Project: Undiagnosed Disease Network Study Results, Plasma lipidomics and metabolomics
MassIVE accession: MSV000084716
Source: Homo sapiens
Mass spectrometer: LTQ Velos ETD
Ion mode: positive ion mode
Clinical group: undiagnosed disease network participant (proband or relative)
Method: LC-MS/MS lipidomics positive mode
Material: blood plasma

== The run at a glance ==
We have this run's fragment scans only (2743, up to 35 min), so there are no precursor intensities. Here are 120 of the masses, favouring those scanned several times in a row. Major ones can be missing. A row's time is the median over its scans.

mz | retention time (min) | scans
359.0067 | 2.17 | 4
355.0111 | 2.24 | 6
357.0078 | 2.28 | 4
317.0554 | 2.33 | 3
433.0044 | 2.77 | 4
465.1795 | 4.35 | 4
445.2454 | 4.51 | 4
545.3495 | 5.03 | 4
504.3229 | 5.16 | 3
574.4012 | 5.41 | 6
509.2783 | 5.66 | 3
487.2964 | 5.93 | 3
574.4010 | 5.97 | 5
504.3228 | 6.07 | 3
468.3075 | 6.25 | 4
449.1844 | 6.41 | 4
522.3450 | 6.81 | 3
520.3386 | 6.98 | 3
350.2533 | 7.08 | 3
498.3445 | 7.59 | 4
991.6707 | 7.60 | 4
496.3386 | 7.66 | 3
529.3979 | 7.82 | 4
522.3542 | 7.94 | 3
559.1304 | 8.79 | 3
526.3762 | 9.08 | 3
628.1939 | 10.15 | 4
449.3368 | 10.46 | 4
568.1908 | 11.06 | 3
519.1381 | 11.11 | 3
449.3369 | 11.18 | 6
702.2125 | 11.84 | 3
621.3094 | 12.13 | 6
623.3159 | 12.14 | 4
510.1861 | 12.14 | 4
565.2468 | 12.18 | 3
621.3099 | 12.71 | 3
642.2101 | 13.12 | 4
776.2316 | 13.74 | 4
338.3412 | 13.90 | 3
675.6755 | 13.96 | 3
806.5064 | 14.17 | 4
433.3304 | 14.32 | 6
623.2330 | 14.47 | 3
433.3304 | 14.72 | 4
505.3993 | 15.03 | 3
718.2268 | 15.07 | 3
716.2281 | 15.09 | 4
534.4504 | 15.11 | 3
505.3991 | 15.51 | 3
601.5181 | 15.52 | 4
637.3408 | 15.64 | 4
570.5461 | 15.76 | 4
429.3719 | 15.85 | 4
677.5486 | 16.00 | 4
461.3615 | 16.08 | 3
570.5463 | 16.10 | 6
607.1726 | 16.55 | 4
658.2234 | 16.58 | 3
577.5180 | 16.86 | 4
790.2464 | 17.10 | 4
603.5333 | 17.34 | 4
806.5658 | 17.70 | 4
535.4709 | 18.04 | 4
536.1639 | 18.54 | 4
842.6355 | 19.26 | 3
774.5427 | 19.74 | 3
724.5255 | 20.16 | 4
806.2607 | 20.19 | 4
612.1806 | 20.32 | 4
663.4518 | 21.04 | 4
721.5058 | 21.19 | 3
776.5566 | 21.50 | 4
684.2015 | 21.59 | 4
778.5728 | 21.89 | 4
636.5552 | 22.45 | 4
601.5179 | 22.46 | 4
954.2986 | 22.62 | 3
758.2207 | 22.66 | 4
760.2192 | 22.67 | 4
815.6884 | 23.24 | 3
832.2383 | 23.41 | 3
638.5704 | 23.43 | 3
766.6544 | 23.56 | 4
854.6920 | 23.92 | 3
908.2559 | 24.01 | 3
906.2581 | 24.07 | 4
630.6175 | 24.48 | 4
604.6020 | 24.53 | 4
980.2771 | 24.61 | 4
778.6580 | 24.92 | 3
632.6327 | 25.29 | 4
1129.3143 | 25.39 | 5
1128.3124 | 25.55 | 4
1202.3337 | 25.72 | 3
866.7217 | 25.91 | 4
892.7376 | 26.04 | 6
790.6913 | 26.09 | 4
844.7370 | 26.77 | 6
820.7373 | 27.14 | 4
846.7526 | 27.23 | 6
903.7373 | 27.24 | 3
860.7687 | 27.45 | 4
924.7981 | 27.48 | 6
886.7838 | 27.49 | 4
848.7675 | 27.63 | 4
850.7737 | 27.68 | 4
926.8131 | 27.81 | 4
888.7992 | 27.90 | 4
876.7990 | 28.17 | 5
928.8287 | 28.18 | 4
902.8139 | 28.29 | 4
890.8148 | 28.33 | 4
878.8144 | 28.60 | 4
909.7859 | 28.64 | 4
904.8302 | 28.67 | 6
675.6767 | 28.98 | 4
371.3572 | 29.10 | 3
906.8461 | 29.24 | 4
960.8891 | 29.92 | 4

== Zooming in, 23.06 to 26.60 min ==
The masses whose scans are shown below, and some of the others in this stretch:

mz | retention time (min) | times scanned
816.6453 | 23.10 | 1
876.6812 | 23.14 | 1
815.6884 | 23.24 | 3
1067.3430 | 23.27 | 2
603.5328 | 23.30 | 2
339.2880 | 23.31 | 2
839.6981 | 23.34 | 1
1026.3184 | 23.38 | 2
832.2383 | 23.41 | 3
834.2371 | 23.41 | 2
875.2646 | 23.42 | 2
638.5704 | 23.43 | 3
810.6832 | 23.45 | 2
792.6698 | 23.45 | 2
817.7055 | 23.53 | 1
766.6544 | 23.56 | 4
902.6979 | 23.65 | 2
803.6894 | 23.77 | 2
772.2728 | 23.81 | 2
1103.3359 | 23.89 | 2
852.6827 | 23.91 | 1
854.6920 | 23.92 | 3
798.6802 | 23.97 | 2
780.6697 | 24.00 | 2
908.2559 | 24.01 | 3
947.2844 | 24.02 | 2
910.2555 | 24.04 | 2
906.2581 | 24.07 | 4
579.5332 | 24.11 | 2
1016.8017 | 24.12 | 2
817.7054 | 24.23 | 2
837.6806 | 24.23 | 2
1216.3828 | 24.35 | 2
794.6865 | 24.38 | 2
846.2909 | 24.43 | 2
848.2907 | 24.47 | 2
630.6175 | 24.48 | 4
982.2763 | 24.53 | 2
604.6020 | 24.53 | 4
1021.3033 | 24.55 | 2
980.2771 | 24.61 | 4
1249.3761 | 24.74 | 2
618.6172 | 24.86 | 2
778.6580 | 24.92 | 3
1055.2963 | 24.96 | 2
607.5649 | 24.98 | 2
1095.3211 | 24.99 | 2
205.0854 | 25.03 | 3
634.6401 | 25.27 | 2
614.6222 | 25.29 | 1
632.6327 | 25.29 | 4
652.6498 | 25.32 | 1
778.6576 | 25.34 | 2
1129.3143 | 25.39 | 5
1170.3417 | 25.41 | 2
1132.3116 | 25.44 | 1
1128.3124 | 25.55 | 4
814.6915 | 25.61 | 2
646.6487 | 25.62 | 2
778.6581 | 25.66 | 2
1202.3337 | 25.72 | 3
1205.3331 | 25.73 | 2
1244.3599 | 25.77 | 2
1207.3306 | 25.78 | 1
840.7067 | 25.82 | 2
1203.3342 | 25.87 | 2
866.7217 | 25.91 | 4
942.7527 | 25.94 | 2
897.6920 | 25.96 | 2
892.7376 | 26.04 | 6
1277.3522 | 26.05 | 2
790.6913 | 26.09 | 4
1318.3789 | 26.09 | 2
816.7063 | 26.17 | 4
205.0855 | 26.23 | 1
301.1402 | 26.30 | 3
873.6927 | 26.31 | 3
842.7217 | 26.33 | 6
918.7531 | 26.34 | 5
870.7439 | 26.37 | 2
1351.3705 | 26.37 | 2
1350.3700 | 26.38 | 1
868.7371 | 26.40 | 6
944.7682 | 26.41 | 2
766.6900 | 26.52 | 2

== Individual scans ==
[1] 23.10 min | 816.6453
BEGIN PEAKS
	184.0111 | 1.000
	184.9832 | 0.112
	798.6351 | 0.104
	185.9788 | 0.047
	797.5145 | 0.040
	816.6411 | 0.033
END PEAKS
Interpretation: Tentative composition C46H91NO8P+. A better scan would help confirm this. Much of the strong signal is not assigned to this ion.

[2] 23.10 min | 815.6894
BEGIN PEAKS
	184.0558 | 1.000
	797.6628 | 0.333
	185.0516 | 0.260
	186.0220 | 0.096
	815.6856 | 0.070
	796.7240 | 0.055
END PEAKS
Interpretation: Tentative composition C47H94N2O6P+. The selected precursor is its M+2 isotope peak.

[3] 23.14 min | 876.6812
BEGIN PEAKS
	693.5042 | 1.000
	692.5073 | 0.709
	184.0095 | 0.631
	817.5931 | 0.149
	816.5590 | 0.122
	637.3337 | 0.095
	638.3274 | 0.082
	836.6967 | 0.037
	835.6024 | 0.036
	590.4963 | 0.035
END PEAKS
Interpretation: Tentative composition C52H95NO7P+. A better scan would help confirm this.

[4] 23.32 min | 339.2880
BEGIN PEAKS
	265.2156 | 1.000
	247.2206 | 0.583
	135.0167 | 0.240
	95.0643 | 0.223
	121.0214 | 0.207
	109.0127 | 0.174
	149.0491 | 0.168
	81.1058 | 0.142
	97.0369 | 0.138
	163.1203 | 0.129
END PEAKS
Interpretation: Tentative composition C21H39O3+. Much of the strong signal is not assigned to this ion.

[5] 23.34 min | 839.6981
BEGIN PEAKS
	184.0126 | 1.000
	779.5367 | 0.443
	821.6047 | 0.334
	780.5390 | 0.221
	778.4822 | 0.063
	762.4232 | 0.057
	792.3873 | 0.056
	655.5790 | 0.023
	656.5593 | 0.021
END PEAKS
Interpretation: Ion C49H96N2O6P+, likely [M+H]+ of C49H95N2O6P; structure open. (p = 0.86) Likely class: Sphingolipids. A better scan would help confirm this.

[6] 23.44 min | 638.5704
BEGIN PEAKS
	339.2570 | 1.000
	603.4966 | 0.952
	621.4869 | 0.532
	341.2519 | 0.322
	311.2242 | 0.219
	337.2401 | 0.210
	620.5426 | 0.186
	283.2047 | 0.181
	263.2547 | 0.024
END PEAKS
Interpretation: The ion is C39H76NO5+. A better scan would help confirm this. Much of the strong signal is not assigned to this ion.

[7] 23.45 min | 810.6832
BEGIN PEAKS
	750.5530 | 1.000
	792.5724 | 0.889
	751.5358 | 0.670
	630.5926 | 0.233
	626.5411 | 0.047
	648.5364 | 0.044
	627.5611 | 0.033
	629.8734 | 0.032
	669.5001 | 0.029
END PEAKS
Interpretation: Tentative composition C48H92NO8+. A better scan would help confirm this. Much of the strong signal is not assigned to this ion.

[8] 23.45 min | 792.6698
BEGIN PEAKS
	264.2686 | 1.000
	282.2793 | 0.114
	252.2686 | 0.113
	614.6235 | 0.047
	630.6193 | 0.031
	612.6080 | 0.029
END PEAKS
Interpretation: Probably HexCer 42:2;O2, C48H91NO8, as [M+H-H2O]+. (p = 0.82).
Fragment ions: 614.6235 = C42H80NO+ | 282.2793 = C18H36NO+ | 264.2686 = C18H34N+ | 252.2686 = C17H34N+

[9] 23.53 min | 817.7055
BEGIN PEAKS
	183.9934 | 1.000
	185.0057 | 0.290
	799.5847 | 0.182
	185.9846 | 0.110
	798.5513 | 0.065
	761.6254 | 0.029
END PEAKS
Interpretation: Tentative composition C47H96N2O6P+. The selected precursor is its M+2 isotope peak.

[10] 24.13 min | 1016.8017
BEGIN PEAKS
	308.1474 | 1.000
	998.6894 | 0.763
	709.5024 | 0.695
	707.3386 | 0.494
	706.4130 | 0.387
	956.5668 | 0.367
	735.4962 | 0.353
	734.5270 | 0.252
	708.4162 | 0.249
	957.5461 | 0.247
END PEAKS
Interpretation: Tentative composition C61H111NO8P+.

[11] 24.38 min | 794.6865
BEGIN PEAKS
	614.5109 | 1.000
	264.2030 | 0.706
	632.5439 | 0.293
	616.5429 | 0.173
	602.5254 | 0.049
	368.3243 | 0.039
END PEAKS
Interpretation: Ion C48H92NO7+, likely [M+H-H2O]+ of C48H93NO8; structure open. A better scan would help confirm this. (p = 0.92).
Fragment ions: 632.5439 = C36H74NO7+ | 616.5429 = C40H72O4+•

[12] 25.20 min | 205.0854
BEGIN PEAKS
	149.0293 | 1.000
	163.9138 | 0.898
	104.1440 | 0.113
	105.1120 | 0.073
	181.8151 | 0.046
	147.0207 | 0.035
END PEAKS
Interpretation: Tentative composition C12H13O3+. Much of the strong signal is not assigned to this ion.

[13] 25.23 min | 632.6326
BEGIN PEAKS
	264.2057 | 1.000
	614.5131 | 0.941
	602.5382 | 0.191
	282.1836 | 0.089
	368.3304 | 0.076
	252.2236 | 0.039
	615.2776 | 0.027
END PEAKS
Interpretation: Tentative composition C42H82NO2+. A better scan would help confirm this. Much of the strong signal is not assigned to this ion.

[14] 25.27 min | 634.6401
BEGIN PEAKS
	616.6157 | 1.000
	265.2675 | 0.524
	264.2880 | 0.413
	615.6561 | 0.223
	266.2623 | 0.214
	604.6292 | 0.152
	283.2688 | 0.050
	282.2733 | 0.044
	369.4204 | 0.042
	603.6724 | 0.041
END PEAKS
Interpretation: Tentative composition C42H82NO2+. The selected precursor is its M+2 isotope peak.

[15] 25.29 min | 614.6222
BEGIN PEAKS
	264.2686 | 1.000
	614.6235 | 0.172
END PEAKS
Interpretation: Tentatively the lipid Cer 42:1;O2 (C42H83NO3, [M+H-2H2O]+). (p = 0.59).
Fragment ions: 614.6235 = C42H80NO+ (precursor) | 264.2686 = C18H34N+

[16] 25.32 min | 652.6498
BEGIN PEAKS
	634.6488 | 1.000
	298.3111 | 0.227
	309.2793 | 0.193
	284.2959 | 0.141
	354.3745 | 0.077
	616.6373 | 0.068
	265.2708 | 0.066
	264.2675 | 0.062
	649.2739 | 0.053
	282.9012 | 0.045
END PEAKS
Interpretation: Tentative composition C42H84NO3+. The selected precursor is its M+2 isotope peak.

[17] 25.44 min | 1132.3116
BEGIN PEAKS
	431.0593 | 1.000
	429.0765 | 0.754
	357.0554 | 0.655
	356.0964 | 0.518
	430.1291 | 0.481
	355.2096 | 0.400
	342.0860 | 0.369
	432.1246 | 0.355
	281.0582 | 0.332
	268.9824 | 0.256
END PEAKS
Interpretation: Reads as siloxane background ion. A better scan would help confirm this. (p = 0.93)

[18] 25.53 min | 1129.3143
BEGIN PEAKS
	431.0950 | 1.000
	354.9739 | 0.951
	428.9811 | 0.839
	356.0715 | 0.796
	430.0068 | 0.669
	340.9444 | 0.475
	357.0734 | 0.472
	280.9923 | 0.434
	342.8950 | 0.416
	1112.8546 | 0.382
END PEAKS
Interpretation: Reads as siloxane background ion. A better scan would help confirm this. (p = 0.93)

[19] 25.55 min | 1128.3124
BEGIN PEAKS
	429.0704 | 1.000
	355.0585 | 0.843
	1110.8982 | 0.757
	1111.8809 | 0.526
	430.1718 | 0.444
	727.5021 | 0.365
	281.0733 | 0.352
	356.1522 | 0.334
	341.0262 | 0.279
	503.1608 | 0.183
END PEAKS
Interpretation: Reads as siloxane background ion. A better scan would help confirm this. (p = 0.93)

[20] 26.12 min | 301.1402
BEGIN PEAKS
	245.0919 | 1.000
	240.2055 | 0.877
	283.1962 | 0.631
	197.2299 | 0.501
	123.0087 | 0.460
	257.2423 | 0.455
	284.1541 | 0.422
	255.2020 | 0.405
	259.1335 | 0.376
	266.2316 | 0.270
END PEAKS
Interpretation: Tentative composition C16H22NaO4+. A better scan would help confirm this. Much of the strong signal is not assigned to this ion.

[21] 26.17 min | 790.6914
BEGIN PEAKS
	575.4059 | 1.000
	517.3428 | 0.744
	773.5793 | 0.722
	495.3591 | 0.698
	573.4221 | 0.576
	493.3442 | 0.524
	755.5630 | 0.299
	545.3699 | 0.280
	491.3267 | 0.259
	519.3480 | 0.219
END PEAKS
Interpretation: Tentative composition C49H92NO6+. A better scan would help confirm this. Much of the strong signal is not assigned to this ion.

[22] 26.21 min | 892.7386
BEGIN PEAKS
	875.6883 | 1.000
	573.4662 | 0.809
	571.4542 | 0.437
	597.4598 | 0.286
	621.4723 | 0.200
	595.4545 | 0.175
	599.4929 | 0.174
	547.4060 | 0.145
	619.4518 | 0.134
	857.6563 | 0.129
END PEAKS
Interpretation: Tentative composition C57H98NO6+. A better scan would help confirm this.

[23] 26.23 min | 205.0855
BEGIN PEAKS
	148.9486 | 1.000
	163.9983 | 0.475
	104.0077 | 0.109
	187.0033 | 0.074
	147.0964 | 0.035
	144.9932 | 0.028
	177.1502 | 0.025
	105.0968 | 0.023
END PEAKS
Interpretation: Tentative composition C12H13O3+. A better scan would help confirm this. Much of the strong signal is not assigned to this ion.

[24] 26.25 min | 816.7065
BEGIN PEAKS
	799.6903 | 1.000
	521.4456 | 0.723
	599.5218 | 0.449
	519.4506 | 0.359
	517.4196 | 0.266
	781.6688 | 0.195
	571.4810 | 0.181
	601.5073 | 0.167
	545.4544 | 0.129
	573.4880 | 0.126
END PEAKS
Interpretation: The ion is C51H94NO6+. (p = 1.00).
Fragment ions: 781.6688 = C51H89O5+ (H2O + NH3 lost) | 601.5073 = C38H67NO4+• | 599.5218 = C36H71O6+ | 573.4880 = C37H65O4+ | 545.4544 = C35H61O4+ | 521.4456 = C32H59NO4+•

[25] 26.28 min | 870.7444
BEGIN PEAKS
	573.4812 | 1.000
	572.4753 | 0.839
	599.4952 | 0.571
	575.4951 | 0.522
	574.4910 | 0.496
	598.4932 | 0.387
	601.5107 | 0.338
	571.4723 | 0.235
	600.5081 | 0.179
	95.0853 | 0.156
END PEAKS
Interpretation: Tentative composition C55H98NO6+. The selected precursor is its M+2 isotope peak.

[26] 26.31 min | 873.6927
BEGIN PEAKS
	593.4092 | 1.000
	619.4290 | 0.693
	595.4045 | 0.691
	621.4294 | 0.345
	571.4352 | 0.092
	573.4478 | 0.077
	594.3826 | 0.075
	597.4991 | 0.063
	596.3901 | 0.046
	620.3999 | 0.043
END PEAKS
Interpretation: The ion is C55H94NaO6+. A better scan would help confirm this.

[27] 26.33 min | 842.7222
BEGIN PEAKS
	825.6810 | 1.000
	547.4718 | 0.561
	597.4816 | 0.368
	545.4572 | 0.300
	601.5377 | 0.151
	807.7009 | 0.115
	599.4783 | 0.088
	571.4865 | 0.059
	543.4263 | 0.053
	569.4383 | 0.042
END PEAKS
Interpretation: The ion is C53H96NO6+.

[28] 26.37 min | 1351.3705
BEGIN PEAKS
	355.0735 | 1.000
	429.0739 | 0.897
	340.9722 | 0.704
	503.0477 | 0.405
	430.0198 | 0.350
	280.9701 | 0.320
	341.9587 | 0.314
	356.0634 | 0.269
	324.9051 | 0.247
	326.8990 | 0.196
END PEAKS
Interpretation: Reads as siloxane background ion. A better scan would help confirm this. (p = 0.93)

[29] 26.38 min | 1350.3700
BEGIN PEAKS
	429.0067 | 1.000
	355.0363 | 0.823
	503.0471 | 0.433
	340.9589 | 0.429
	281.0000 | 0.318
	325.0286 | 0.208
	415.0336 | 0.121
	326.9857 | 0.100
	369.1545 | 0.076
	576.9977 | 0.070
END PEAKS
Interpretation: Reads as siloxane background ion. A better scan would help confirm this. (p = 0.93)

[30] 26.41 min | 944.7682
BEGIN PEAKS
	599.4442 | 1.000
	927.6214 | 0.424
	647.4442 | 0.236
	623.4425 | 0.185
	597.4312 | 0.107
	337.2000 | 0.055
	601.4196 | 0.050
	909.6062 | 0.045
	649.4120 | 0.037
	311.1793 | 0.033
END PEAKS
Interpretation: Tentative composition C61H102NO6+.
Fragment ions: 599.4442 = C41H59O3+ | 337.2000 = C19H29O5+

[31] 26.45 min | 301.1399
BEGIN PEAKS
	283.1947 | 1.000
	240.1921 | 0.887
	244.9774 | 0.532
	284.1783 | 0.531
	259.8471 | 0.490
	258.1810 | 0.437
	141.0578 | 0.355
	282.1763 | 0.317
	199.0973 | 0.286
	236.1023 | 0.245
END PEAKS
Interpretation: Tentative composition C16H22NaO4+. A better scan would help confirm this. Much of the strong signal is not assigned to this ion.

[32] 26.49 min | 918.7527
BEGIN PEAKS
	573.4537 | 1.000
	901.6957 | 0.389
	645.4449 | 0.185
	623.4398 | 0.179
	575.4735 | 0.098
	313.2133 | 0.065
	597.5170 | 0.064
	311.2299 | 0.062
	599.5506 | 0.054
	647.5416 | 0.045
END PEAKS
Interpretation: Tentative composition C59H100NO6+. (p = 0.86).
Fragment ions: 647.5416 = C44H71O3+ | 573.4537 = C39H59NO2+•

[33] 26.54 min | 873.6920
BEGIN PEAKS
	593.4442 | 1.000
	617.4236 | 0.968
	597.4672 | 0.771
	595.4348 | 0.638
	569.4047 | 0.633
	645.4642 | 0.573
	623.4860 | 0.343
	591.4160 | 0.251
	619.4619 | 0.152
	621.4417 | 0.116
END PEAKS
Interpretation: The ion is C55H94NaO6+. A better scan would help confirm this.

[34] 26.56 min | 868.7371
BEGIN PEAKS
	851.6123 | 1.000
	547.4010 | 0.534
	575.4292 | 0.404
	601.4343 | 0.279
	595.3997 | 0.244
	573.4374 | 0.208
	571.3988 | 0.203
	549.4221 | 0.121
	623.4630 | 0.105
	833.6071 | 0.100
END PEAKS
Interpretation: Tentative composition C55H98NO6+. (p = 0.80). Likely class: Glycerolipids.
Fragment ions: 601.4343 = C36H59NO6+• | 575.4292 = C35H59O6+ | 573.4374 = C35H59NO5+• | 571.3988 = C35H55O6+ | 547.4010 = C33H55O6+

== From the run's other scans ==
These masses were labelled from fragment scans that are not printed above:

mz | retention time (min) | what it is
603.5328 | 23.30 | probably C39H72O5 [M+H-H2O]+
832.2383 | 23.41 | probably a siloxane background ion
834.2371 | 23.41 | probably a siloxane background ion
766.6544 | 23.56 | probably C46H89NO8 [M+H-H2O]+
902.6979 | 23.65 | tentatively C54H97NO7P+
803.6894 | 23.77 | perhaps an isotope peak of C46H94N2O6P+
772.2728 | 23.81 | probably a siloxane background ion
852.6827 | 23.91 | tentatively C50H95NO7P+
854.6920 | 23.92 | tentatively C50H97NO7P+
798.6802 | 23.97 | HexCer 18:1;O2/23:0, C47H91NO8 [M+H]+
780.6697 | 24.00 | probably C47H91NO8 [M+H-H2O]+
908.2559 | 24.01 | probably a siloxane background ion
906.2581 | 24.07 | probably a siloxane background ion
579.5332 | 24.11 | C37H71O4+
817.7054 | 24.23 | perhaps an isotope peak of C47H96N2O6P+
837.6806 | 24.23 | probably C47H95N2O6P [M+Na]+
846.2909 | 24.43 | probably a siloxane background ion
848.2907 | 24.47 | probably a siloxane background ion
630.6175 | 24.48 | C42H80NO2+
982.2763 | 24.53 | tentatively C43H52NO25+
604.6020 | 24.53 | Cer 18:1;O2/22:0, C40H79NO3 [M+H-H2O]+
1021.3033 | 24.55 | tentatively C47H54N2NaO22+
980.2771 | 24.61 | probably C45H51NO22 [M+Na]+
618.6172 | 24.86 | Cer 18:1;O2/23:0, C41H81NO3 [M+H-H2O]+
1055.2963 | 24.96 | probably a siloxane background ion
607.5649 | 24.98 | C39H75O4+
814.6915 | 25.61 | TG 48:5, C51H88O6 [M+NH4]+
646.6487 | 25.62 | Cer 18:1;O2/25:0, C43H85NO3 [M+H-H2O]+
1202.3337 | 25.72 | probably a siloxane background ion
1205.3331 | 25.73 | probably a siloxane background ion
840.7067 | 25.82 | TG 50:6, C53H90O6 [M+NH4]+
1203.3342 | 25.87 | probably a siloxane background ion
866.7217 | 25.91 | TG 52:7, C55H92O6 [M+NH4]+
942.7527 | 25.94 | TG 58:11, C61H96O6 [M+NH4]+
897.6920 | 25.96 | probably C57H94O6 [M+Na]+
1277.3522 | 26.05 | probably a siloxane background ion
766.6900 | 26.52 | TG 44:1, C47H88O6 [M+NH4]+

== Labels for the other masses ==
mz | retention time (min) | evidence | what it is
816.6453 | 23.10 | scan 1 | tentatively C46H91NO8P+ (the spectrum may be mixed)
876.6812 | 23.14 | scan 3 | tentatively C52H95NO7P+
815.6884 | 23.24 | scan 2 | perhaps an isotope peak of C47H94N2O6P+
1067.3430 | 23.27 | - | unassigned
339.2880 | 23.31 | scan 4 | tentatively C21H39O3+ (the spectrum may be mixed)
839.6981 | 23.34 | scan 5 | probably C49H95N2O6P [M+H]+
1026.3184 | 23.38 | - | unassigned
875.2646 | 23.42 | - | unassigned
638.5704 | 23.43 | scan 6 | probably C39H76NO5+ (the spectrum may be mixed)
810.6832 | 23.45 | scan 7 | tentatively C48H92NO8+ (the spectrum may be mixed)
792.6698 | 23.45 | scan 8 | likely HexCer 42:2;O2, C48H91NO8 [M+H-H2O]+
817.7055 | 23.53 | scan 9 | perhaps an isotope peak of C47H96N2O6P+
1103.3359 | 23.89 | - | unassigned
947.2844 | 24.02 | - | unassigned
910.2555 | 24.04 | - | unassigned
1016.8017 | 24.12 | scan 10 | tentatively C61H111NO8P+
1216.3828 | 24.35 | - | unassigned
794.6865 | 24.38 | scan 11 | probably C48H93NO8 [M+H-H2O]+
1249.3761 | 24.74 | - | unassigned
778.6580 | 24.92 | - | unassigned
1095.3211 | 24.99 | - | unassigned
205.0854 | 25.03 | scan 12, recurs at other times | tentatively C12H13O3+ (the spectrum may be mixed) (perhaps background, or a peak's tail)
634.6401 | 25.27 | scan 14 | perhaps an isotope peak of C42H82NO2+
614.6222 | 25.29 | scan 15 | tentatively Cer 42:1;O2, C42H83NO3 [M+H-2H2O]+
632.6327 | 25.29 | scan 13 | tentatively C42H82NO2+ (the spectrum may be mixed)
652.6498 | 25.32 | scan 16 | perhaps an isotope peak of C42H84NO3+
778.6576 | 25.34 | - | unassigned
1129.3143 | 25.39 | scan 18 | probably a siloxane background ion
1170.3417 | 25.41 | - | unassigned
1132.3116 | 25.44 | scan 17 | probably a siloxane background ion
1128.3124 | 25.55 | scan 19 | probably a siloxane background ion
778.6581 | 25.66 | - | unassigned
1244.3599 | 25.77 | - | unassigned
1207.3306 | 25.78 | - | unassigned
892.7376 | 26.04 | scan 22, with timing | probably [M+NH4]+ of the molecule that gives 897.6920 (C57H94O6)
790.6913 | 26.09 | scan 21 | tentatively C49H92NO6+ (the spectrum may be mixed)
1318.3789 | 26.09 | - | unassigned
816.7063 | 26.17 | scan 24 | C51H94NO6+
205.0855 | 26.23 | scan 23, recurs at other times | tentatively C12H13O3+ (the spectrum may be mixed) (perhaps background, or a peak's tail)
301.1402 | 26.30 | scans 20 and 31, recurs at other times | tentatively C16H22NaO4+ (the spectrum may be mixed) (perhaps background, or a peak's tail)
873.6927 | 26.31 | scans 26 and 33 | probably C55H94NaO6+
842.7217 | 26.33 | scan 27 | probably C53H96NO6+
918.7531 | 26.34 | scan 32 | tentatively C59H100NO6+
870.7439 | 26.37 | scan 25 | perhaps an isotope peak of C55H98NO6+
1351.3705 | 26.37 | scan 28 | probably a siloxane background ion
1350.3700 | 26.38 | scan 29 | probably a siloxane background ion
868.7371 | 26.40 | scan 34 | tentatively C55H98NO6+
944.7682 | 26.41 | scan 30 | tentatively C61H102NO6+

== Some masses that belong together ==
- At 25.96 min, 2 masses probably come from one molecule, C57H94O6: 897.6920 [M+Na]+ and 892.7376 [M+NH4]+.